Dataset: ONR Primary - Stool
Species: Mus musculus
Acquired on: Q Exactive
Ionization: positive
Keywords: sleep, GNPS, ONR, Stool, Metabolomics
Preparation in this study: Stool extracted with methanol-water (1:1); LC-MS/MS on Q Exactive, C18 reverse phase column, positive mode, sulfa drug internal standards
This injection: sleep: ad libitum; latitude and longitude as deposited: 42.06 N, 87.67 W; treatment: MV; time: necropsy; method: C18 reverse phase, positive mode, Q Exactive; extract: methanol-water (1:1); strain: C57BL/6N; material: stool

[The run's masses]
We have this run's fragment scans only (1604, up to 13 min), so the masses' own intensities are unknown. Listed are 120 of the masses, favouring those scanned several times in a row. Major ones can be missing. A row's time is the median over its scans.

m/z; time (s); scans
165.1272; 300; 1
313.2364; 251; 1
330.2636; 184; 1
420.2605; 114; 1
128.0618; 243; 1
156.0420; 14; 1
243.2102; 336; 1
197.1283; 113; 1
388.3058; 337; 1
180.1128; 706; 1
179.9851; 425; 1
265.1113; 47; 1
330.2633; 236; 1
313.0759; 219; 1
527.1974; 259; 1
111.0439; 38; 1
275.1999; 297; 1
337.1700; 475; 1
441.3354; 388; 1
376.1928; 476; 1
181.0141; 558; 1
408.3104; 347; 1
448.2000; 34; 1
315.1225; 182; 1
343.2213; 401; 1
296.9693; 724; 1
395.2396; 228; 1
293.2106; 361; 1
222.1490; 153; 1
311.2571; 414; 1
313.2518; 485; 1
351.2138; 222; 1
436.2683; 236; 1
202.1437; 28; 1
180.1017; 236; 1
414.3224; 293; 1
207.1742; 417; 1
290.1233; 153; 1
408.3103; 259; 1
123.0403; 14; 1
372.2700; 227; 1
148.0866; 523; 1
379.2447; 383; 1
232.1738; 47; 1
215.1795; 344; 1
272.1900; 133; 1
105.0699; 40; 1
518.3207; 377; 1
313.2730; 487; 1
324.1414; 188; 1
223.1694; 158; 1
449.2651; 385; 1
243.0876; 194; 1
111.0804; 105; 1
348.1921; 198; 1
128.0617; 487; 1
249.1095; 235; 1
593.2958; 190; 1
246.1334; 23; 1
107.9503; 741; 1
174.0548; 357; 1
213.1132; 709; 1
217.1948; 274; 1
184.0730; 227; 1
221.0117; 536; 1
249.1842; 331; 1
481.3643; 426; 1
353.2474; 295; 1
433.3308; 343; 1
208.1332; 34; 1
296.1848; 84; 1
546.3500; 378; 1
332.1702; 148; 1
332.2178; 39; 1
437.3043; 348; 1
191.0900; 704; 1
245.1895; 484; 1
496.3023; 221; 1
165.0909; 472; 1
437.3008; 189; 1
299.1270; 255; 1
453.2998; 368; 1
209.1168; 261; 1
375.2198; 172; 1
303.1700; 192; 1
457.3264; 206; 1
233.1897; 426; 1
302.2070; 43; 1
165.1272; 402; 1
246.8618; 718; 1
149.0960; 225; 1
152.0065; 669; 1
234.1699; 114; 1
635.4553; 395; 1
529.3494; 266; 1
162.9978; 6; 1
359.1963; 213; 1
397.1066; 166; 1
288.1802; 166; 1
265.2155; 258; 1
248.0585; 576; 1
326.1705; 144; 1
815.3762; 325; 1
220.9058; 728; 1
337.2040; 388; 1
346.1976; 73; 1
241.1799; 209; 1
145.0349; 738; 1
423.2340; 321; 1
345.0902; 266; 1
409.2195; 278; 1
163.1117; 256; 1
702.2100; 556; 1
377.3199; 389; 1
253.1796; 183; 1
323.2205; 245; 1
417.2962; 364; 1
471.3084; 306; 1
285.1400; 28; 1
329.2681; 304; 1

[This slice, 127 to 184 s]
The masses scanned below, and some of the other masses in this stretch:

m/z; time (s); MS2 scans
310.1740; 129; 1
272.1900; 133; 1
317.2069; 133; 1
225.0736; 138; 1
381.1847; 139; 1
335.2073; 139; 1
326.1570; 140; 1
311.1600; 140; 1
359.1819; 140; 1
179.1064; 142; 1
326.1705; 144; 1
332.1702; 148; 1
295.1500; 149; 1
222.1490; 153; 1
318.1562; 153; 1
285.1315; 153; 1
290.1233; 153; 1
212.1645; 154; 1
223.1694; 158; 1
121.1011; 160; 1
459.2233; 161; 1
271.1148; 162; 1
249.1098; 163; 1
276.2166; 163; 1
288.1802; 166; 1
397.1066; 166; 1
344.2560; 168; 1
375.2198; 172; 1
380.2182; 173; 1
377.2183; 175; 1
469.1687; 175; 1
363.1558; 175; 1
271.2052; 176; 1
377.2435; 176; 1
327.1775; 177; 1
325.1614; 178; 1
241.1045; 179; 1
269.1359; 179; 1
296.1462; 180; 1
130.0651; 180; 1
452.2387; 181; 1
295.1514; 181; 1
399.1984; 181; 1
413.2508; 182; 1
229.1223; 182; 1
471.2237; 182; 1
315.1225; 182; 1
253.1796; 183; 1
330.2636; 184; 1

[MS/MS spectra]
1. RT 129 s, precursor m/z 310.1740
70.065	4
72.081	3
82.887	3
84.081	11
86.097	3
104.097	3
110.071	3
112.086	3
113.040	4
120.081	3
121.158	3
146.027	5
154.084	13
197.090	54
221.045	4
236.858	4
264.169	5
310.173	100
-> Ion C13H25N3NaO4+, likely [M+Na]+ of C13H25N3O4; structure open.
Fragment ions:
  m/z 70.065 C4H8N+
  m/z 72.081 C4H10N+
  m/z 84.081 C5H10N+
  m/z 86.097 C5H12N+
  m/z 110.071 C5H8N3+
  m/z 112.086 C5H10N3+
  m/z 120.081 C8H10N+
  m/z 154.084 C6H13NNaO2+
  m/z 197.090 C7H14N2NaO3+
  m/z 310.173 precursor

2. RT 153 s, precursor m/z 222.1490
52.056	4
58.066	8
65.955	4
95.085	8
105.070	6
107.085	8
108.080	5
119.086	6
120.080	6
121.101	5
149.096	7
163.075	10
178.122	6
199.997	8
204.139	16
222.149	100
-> Ion formula probably C13H20NO2+.
Fragment ions:
  m/z 58.066 C3H8N+
  m/z 95.085 C7H11+
  m/z 105.070 C8H9+
  m/z 107.085 C8H11+
  m/z 108.080 C7H10N+
  m/z 119.086 C9H11+
  m/z 120.080 C8H10N+
  m/z 121.101 C9H13+
  m/z 149.096 C10H13O+ loss of C3H7NO
  m/z 163.075 C10H11O2+ loss of C3H9N
  m/z 178.122 C11H16NO+ loss of C2H4O
  m/z 222.149 precursor

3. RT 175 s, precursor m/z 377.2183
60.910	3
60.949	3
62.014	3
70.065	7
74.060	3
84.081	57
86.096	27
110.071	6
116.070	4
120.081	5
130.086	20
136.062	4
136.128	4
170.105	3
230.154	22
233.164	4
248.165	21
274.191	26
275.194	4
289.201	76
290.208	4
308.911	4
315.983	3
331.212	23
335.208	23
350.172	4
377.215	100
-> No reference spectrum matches. Formula candidates: C19H29N4O4+, score 0.52. Top candidate: [M+H]+ of C19H28N4O4. If C19H29N4O4+: assigned product ions: 335.208 C17H27N4O3+, 331.212 C18H27N4O2+, 289.201 C16H25N4O+, 274.191 C16H24N3O+, 248.165 C15H22NO2+, 233.164 C14H21N2O+, 230.154 C15H20NO+, 130.086 C6H12NO2+, 120.081 C8H10N+, 116.070 C5H10NO2+, 110.071 C5H8N3+, 86.096 C5H12N+, 84.081 C5H10N+, 74.060 C3H8NO+, 70.065 C4H8N+. Neutral losses: C2H2O to 335.208, CH2O2 to 331.212.

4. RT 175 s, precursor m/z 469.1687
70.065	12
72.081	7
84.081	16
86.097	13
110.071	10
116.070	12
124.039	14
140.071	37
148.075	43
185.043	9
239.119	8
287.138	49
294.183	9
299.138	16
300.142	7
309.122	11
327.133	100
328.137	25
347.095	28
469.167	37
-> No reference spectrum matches. Formula: undetermined. Fragments with one fitting formula: 140.071 C7H10NO2+, 124.039 C6H6NO2+, 116.070 C5H10NO2+, 110.071 C5H8N3+, 86.097 C5H12N+, 84.081 C5H10N+, 72.081 C4H10N+, 70.065 C4H8N+. Possible markers: 84.081 (lysine or pipecolate immonium).

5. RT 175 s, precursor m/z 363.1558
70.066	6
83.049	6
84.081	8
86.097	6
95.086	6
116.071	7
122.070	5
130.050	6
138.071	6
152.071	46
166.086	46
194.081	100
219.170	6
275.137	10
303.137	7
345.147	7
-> Ion C18H23N2O6+, likely [M+H]+ of C18H22N2O6; structure open.
Fragment ions:
  m/z 70.066 C4H8N+
  m/z 83.049 C5H7O+
  m/z 84.081 C5H10N+
  m/z 86.097 C5H12N+
  m/z 95.086 C7H11+
  m/z 116.071 C5H10NO2+
  m/z 130.050 C5H8NO3+
  m/z 152.071 C8H10NO2+
  m/z 166.086 C9H12NO2+
  m/z 194.081 C10H12NO3+

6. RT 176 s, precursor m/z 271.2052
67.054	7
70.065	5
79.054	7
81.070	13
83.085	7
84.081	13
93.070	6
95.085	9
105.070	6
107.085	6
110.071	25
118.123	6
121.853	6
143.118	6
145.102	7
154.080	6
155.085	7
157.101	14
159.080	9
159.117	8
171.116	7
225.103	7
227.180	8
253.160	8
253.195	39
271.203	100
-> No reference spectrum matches. Formula: undetermined. Neutral losses: H2O to 253.195. Fragments with one fitting formula: 171.116 C13H15+, 159.117 C12H15+, 157.101 C12H13+, 155.085 C12H11+, 145.102 C11H13+, 107.085 C8H11+, 105.070 C8H9+, 95.085 C7H11+, 93.070 C7H9+, 83.085 C6H11+, 81.070 C6H9+, 79.054 C6H7+, 70.065 C4H8N+, 67.054 C5H7+.

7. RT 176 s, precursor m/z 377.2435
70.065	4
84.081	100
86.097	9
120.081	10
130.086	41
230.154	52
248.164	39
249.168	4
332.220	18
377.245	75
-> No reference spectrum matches. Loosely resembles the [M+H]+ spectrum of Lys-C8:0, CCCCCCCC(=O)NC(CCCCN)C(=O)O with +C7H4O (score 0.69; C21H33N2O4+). Formula candidates: C21H33N2O4+, score 0.36. Fragments with one fitting formula: 130.086 C6H12NO2+, 120.081 C8H10N+, 86.097 C5H12N+, 84.081 C5H10N+. Possible markers: 84.081 (lysine or pipecolate immonium).

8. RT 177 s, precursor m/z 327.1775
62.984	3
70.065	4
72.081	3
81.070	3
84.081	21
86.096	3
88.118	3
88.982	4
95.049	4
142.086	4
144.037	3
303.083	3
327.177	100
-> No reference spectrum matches. Formula: undetermined. Fragments with one fitting formula: 142.086 C7H12NO2+, 95.049 C6H7O+, 86.096 C5H12N+, 84.081 C5H10N+, 81.070 C6H9+, 72.081 C4H10N+, 70.065 C4H8N+. Possible markers: 86.096 (leucine or isoleucine immonium), 84.081 (lysine or pipecolate immonium), 70.065 (proline immonium).

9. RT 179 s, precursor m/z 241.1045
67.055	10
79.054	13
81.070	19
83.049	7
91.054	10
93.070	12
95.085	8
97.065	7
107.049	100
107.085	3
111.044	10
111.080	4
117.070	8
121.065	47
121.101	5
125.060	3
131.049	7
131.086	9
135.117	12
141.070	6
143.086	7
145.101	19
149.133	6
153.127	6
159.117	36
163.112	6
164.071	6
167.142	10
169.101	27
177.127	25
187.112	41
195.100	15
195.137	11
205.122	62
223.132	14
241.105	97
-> Ion formula probably C10H18NaO5+. Another ion of the same compound would help confirm this.

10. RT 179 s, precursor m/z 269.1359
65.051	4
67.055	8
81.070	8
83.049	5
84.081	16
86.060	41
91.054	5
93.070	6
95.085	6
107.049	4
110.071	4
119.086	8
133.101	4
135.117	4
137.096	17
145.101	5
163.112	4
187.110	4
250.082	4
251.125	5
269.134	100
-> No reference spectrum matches. Formula: undetermined. Neutral losses: H2O to 251.125. Fragments with one fitting formula: 145.101 C11H13+, 133.101 C10H13+, 119.086 C9H11+, 110.071 C5H8N3+, 95.085 C7H11+, 93.070 C7H9+, 91.054 C7H7+, 86.060 C4H8NO+, 84.081 C5H10N+, 83.049 C5H7O+, 81.070 C6H9+, 67.055 C5H7+. Possible markers: 84.081 (lysine or pipecolate immonium).

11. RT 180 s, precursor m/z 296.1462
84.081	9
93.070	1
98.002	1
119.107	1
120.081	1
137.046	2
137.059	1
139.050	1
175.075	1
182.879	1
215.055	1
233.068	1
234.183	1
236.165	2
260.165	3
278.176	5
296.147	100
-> Ion formula probably C19H22NS+. This scan alone may not settle the call.

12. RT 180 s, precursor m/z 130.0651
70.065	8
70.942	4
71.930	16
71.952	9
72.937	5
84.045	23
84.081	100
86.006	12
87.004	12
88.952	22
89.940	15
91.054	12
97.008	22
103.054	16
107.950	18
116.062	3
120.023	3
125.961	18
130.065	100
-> Composition C9H8N+; not identified further. Another ion of the same compound would help confirm this. Much of the strong signal is not assigned to this ion.

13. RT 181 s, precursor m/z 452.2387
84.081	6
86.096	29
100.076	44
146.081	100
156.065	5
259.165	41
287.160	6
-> Ion C22H34N3O7+, likely [M+H]+ of C22H33N3O7; structure open.
Fragment ions:
  m/z 84.081 C5H10N+
  m/z 86.096 C5H12N+
  m/z 100.076 C5H10NO+
  m/z 146.081 C6H12NO3+
  m/z 156.065 C7H10NO3+
  m/z 259.165 C12H23N2O4+
  m/z 287.160 C13H23N2O5+

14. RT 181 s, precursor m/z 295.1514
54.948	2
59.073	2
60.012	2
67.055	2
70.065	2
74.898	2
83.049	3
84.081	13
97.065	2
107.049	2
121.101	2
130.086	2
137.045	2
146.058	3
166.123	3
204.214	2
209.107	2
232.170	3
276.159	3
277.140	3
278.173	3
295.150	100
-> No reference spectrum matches. Formula: undetermined. Fragments with one fitting formula: 166.123 C10H16NO+, 130.086 C6H12NO2+, 121.101 C9H13+, 97.065 C6H9O+, 84.081 C5H10N+, 83.049 C5H7O+, 70.065 C4H8N+, 67.055 C5H7+. Possible markers: 84.081 (lysine or pipecolate immonium), 70.065 (proline immonium).

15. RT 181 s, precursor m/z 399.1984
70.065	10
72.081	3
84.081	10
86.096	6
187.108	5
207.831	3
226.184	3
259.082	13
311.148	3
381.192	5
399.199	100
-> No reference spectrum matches. Formula: undetermined. Fragments with one fitting formula: 86.096 C5H12N+, 84.081 C5H10N+, 72.081 C4H10N+, 70.065 C4H8N+. Possible markers: 86.096 (leucine or isoleucine immonium), 84.081 (lysine or pipecolate immonium), 70.065 (proline immonium).

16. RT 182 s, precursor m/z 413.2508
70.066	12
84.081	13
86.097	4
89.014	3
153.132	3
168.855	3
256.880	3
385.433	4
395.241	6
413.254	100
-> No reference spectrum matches. Formula: undetermined. Neutral losses: H2O to 395.241. Fragments with one fitting formula: 86.097 C5H12N+, 84.081 C5H10N+, 70.066 C4H8N+. Possible markers: 86.097 (leucine or isoleucine immonium), 84.081 (lysine or pipecolate immonium), 70.066 (proline immonium).

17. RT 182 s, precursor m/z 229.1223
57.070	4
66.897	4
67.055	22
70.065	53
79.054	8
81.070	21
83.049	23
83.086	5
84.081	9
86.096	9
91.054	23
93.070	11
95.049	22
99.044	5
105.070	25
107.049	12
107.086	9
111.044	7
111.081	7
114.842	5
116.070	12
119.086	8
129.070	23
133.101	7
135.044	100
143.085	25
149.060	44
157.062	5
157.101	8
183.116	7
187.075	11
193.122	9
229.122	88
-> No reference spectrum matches. Formula: undetermined. Neutral losses: C3H6 to 187.075. Fragments with one fitting formula: 157.101 C12H13+, 143.085 C11H11+, 133.101 C10H13+, 129.070 C10H9+, 119.086 C9H11+, 111.081 C7H11O+, 111.044 C6H7O2+, 107.086 C8H11+, 107.049 C7H7O+, 105.070 C8H9+, 95.049 C6H7O+, 93.070 C7H9+, 91.054 C7H7+, 86.096 C5H12N+, 84.081 C5H10N+, 83.086 C6H11+, 83.049 C5H7O+, 81.070 C6H9+, 79.054 C6H7+, 70.065 C4H8N+, 67.055 C5H7+. Possible markers: 91.054 (benzyl or tropylium), 70.065 (proline immonium).

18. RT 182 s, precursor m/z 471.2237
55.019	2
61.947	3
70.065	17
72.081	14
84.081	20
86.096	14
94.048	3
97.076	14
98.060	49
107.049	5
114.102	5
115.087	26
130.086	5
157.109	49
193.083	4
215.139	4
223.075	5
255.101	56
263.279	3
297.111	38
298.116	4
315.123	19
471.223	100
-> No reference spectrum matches. Formula: undetermined. Fragments with one fitting formula: 130.086 C6H12NO2+, 115.087 C5H11N2O+, 114.102 C5H12N3+, 107.049 C7H7O+, 98.060 C5H8NO+, 97.076 C5H9N2+, 86.096 C5H12N+, 84.081 C5H10N+, 72.081 C4H10N+, 70.065 C4H8N+. Possible markers: 86.096 (leucine or isoleucine immonium), 84.081 (lysine or pipecolate immonium), 70.065 (proline immonium).

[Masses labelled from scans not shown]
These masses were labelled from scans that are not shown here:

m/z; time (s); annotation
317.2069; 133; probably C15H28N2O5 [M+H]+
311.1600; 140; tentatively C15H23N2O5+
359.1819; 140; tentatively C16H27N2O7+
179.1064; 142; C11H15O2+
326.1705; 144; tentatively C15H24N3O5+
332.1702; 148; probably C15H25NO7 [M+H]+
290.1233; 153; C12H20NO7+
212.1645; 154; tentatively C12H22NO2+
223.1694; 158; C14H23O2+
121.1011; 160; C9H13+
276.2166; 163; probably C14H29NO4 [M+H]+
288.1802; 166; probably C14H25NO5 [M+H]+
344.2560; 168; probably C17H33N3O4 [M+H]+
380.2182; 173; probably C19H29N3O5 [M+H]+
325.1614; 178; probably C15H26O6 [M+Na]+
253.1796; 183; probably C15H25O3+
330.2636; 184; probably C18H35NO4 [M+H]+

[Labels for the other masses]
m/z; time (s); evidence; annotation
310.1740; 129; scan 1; probably C13H25N3O4 [M+Na]+
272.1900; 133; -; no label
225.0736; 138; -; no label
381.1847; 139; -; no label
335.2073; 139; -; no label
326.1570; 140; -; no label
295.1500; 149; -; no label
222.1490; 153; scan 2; tentatively C13H20NO2+
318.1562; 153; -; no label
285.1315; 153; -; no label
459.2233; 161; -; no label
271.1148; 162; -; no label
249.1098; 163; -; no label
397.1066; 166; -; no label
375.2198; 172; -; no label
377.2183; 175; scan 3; no label
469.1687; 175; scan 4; no label
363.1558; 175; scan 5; probably C18H22N2O6 [M+H]+
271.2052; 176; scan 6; no label
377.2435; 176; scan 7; no label
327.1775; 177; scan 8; no label
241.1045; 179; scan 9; tentatively C10H18NaO5+
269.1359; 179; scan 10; no label
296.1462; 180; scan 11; tentatively C19H22NS+
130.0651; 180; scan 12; probably C9H8N+ (the spectrum may be mixed)
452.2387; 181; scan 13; probably C22H33N3O7 [M+H]+
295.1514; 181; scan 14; no label
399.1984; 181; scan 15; no label
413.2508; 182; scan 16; no label
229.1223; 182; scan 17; no label
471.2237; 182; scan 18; no label
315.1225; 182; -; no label